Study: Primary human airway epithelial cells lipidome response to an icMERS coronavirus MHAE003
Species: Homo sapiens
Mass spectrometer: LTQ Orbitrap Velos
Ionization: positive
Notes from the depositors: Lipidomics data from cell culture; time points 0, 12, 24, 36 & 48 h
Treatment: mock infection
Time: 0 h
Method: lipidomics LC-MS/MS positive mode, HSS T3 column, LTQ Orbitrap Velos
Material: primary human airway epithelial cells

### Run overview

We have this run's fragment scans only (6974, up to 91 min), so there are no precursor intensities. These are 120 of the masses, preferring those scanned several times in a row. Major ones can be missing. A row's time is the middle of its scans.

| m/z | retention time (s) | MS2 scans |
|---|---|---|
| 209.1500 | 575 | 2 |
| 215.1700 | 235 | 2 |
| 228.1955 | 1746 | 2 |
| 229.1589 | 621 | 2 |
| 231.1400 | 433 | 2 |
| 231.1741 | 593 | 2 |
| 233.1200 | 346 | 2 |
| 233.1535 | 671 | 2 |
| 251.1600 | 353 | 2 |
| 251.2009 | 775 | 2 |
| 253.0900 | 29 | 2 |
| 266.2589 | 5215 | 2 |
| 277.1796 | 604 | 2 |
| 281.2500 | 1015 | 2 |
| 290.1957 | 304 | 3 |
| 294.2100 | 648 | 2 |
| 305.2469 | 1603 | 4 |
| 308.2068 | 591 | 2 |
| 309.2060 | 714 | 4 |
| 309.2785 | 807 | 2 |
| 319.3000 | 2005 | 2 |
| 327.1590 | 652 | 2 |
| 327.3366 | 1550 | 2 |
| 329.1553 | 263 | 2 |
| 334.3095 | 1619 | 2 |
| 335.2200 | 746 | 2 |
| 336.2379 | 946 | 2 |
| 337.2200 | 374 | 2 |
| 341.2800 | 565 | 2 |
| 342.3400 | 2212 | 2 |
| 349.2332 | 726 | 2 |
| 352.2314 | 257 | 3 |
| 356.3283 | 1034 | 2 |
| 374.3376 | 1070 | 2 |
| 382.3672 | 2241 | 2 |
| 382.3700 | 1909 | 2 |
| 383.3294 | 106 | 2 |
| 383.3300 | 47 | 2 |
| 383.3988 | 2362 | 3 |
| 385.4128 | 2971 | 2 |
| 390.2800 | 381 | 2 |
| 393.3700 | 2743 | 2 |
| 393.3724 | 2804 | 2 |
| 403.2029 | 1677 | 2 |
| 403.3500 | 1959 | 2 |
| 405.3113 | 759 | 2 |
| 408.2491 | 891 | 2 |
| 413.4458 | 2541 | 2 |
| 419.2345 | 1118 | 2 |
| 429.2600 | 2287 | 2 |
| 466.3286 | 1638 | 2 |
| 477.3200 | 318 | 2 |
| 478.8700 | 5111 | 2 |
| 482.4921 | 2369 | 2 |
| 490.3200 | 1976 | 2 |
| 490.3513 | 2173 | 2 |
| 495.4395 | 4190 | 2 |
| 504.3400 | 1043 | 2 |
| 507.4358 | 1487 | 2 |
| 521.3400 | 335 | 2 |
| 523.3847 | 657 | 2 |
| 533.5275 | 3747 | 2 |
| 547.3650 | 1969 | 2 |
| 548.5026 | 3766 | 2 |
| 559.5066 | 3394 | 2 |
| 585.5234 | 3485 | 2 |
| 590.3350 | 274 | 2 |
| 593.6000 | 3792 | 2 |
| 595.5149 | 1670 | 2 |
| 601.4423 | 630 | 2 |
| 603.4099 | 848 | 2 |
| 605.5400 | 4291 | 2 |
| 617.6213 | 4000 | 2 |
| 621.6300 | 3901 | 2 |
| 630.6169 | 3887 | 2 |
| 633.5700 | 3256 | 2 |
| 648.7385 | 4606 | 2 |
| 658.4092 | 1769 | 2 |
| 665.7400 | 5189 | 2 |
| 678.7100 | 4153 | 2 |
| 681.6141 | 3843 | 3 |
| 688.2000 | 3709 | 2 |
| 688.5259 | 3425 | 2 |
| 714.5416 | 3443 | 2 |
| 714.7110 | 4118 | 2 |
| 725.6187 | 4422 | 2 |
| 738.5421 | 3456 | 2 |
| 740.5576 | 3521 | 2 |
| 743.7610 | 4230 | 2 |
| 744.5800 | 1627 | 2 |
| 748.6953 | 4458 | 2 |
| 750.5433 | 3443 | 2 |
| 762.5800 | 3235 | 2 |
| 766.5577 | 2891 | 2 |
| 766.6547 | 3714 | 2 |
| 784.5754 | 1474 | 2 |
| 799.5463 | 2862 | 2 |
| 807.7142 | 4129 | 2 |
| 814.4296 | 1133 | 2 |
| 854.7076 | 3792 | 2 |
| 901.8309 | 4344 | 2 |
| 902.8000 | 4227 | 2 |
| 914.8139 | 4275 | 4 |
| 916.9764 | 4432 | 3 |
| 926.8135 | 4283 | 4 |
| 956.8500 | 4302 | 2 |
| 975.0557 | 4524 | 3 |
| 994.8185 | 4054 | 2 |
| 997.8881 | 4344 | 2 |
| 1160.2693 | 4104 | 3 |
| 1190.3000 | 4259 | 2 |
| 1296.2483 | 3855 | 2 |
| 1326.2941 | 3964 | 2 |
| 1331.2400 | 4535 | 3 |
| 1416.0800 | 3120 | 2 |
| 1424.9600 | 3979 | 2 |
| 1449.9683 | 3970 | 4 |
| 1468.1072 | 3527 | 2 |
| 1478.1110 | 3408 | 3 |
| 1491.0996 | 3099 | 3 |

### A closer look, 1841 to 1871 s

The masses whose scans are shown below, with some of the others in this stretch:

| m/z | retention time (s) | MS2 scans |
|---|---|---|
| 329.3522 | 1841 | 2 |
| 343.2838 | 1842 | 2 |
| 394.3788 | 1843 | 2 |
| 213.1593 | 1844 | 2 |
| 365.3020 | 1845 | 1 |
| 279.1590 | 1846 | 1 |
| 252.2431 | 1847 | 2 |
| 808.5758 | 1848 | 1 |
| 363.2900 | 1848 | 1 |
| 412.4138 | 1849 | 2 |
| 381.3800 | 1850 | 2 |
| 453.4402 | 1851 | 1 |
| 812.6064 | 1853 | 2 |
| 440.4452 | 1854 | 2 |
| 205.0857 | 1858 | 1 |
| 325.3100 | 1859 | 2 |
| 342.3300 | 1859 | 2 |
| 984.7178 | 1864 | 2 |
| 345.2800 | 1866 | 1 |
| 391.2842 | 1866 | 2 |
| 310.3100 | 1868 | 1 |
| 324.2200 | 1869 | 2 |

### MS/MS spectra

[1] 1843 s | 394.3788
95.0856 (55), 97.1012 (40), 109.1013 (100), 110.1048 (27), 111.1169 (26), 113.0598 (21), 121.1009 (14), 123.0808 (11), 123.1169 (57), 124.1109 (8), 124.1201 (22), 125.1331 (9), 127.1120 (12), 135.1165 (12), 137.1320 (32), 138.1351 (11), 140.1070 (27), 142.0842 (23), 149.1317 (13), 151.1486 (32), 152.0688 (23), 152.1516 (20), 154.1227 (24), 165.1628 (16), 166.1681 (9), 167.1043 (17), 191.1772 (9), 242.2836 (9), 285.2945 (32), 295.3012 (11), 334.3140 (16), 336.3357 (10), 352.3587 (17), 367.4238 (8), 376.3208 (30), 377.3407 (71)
Low-mass fragments fit 151.1486 C11H19+, 149.1317 C11H17+, 137.1320 C10H17+, 135.1165 C10H15+, 127.1120 C8H15O+, 125.1331 C9H17+, 123.1169 C9H15+, 123.0808 C8H11O+, 121.1009 C9H13+, 111.1169 C8H15+, 109.1013 C8H13+, 97.1012 C7H13+, 95.0856 C7H11+. Ranked ion formulas (unconfirmed): C24H48N3O+ 0.12. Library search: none.

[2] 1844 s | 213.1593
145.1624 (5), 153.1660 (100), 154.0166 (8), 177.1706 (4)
Ion formula probably C11H21N2O2+. Much of the strong signal is not assigned to this ion.

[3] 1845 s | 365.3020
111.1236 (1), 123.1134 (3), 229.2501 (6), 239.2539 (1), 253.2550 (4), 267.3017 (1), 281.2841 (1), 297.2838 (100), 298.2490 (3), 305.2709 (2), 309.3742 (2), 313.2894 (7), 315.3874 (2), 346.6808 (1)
Ion formula probably C23H41O3+. A better scan would help confirm this.

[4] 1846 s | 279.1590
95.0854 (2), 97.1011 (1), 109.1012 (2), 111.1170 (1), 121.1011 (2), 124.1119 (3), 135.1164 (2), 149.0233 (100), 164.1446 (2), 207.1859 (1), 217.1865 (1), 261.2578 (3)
[M+H]+ of C16H22O4; a weak lead is Dibutyl phthalate, CCCCOC(=O)c1ccccc1C(=O)OCCCC or something close to it. Class: Benzene and substituted derivatives.
Peak assignments:
149.0233: C8H5O3+

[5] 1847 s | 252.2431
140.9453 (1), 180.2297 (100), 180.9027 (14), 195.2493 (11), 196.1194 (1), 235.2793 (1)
The ion is C15H30N3+. A better scan would help confirm this. Much of the strong signal is not assigned to this ion.

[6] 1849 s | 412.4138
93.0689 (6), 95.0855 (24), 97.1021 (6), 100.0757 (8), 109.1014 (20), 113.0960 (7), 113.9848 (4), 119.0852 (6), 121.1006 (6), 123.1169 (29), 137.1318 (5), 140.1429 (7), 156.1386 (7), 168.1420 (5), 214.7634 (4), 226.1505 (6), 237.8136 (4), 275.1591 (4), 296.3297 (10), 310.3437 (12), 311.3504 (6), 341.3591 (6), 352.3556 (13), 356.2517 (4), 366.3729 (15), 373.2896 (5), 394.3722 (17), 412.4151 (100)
Ion formula probably C26H54NO2+.
Peak assignments:
93.0689: C7H9+
95.0855: C7H11+
97.1021: C7H13+
100.0757: C5H10NO+
109.1014: C8H13+
113.0960: C7H13O+
119.0852: C9H11+
121.1006: C9H13+
123.1169: C9H15+
137.1318: C10H17+
140.1429: C9H18N+
156.1386: C9H18NO+
296.3297: C20H42N+
352.3556: C23H46NO+
366.3729: C24H48NO+
412.4151: C26H54NO2+ precursor
Ranked candidates for C26H53NO2 [M+H]+:
2-(icosylamino)-4-methylpentanoic acid, CCCCCCCCCCCCCCCCCCCCNC(CC(C)C)C(=O)O (0.24)
CCCCCCCCCCCCCCCCCCCCNC(C(=O)O)C(C)CC (0.09)
none of these (0.67)

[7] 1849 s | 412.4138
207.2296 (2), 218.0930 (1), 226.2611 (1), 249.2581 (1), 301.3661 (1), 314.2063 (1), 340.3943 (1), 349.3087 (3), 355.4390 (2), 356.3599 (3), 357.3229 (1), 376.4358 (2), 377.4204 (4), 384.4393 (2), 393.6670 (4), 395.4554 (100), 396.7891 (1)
Ion formula probably C26H54NO2+. Much of the strong signal is not assigned to this ion.

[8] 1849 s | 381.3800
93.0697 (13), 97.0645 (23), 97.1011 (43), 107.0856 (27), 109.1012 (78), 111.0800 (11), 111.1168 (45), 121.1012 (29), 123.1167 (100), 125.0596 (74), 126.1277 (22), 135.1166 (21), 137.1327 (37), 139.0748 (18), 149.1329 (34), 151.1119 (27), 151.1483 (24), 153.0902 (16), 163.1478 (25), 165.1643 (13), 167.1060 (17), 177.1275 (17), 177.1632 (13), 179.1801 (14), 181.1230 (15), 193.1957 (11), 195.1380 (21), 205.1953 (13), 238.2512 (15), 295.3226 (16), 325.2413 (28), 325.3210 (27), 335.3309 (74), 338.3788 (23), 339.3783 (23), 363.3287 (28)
Low-mass fragments fit 165.1643 C12H21+, 163.1478 C12H19+, 151.1483 C11H19+, 149.1329 C11H17+, 137.1327 C10H17+, 135.1166 C10H15+, 126.1277 C8H16N+, 123.1167 C9H15+, 121.1012 C9H13+, 111.1168 C8H15+, 109.1012 C8H13+, 107.0856 C8H11+, 97.1011 C7H13+, 93.0697 C7H9+. No formula scored well. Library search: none.

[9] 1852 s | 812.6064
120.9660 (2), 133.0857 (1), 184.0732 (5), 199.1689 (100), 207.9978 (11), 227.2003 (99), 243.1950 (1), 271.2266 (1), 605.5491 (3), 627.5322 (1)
[M+NH4]+ of C42H82O13; probably CCCCCCCCCCCC(=O)OCCOCCOCCOCCOCCOCCOCCOCCOCCOCCOC(=O)CCCCCCCCC or a near isomer.
Peak assignments:
199.1689: C12H23O2+
227.2003: C14H27O2+

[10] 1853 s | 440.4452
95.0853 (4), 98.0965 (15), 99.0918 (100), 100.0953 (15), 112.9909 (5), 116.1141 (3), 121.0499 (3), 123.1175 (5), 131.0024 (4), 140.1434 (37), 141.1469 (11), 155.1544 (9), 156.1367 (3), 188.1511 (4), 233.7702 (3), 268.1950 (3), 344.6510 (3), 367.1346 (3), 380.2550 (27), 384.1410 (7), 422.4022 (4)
Ion formula probably C28H58NO2+. A better scan would help confirm this.

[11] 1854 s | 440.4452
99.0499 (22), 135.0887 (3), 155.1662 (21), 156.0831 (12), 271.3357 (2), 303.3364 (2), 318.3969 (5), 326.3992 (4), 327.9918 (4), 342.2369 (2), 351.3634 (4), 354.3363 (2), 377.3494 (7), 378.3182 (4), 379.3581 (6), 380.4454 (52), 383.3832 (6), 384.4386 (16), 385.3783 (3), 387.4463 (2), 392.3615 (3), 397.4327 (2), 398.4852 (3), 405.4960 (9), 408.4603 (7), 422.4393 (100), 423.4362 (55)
Ion formula probably C28H58NO2+.

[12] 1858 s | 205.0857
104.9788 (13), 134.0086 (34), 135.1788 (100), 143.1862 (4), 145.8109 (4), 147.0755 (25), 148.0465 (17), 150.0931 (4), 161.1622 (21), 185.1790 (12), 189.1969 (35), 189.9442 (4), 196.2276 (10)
The ion is C12H13O3+. A better scan would help confirm this. Much of the strong signal is not assigned to this ion.

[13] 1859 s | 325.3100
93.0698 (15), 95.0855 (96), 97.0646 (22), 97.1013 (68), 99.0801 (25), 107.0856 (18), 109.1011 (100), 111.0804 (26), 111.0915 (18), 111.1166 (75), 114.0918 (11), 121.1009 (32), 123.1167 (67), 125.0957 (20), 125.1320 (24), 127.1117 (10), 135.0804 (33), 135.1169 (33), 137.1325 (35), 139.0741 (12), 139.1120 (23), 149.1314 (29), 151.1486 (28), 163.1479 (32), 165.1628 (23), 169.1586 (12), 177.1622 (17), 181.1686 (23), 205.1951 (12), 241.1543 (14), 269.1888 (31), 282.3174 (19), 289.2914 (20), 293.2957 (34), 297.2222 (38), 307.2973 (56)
C21H41O2+; most likely C21H40O2 as [M+H]+. No structure assigned.
Peak assignments:
93.0698: C7H9+
95.0855: C7H11+
97.0646: C6H9O+
97.1013: C7H13+
99.0801: C6H11O+
107.0856: C8H11+
109.1011: C8H13+
111.0804: C7H11O+
111.1166: C8H15+
121.1009: C9H13+
123.1167: C9H15+
125.0957: C8H13O+
125.1320: C9H17+
127.1117: C8H15O+
135.1169: C10H15+
137.1325: C10H17+
139.1120: C9H15O+
151.1486: C11H19+
163.1479: C12H19+
165.1628: C12H21+
169.1586: C11H21O+

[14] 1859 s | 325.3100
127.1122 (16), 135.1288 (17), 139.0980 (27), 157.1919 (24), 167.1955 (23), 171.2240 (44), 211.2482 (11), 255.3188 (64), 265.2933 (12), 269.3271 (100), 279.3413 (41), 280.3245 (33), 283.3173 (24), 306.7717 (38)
The ion is C21H41O2+. A better scan would help confirm this. Much of the strong signal is not assigned to this ion.

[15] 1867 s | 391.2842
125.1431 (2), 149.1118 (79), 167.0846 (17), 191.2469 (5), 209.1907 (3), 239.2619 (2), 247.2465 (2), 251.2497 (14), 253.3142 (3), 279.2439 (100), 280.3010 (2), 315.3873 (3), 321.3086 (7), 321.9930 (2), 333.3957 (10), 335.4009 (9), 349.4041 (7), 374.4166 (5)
Ion formula probably C24H39O4+. A better scan would help confirm this. Much of the strong signal is not assigned to this ion.

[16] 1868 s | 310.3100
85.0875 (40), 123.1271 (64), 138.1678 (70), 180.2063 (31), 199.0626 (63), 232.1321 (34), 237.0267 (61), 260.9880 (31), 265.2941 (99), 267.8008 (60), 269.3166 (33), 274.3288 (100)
Ion formula probably C20H40NO+. A better scan would help confirm this. Much of the strong signal is not assigned to this ion.

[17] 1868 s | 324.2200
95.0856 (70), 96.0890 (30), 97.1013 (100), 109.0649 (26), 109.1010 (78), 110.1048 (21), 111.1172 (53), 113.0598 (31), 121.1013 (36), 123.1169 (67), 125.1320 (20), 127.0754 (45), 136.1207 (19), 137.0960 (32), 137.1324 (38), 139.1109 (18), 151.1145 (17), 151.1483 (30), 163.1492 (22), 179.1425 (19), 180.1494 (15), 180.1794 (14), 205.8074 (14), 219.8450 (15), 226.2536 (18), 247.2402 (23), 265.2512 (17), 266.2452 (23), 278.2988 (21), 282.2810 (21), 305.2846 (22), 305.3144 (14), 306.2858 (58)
Low-mass fragments fit 163.1492 C12H19+, 151.1483 C11H19+, 137.1324 C10H17+, 125.1320 C9H17+, 123.1169 C9H15+, 121.1013 C9H13+, 111.1172 C8H15+, 109.1010 C8H13+, 97.1013 C7H13+, 95.0856 C7H11+. Ranked ion formulas (unconfirmed): C15H34NO4S+ 0.12. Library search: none.

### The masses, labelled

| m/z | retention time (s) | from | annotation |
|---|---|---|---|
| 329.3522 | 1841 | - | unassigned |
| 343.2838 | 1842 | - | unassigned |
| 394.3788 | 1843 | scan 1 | unassigned |
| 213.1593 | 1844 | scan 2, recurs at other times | tentatively C11H21N2O2+ (the spectrum may be mixed) (perhaps background, or a peak's tail) |
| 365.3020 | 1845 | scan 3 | tentatively C23H41O3+ |
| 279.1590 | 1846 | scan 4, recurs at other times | tentatively Dibutyl phthalate or an isomer, C16H22O4 [M+H]+, usually a lab contaminant (perhaps background, or a peak's tail) |
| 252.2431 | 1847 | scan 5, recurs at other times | probably C15H30N3+ (the spectrum may be mixed) (perhaps background, or a peak's tail) |
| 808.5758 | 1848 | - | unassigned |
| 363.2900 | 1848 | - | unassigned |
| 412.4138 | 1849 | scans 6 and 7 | tentatively C26H54NO2+ |
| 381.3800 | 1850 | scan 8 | unassigned |
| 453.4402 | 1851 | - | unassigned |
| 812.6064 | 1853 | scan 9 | likely CCCCCCCCCCCC(=O)OCCOCCOCCOCCOCCOCCOCCOCCOCCOCCOC(=O)CCCCCCCCC or an isomer, C42H82O13 [M+NH4]+, usually a lab contaminant |
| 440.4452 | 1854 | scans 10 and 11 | tentatively C28H58NO2+ |
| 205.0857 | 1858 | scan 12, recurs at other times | probably C12H13O3+ (the spectrum may be mixed) (perhaps background, or a peak's tail) |
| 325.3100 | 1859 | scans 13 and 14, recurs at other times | probably C21H40O2 [M+H]+ (perhaps background, or a peak's tail) |
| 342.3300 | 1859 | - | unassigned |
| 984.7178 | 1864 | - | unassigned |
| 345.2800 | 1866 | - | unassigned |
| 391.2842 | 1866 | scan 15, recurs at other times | tentatively C24H39O4+ (the spectrum may be mixed) (perhaps background, or a peak's tail) |
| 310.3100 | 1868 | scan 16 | tentatively C20H40NO+ (the spectrum may be mixed) |
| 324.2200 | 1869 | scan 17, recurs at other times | unassigned (perhaps background, or a peak's tail) |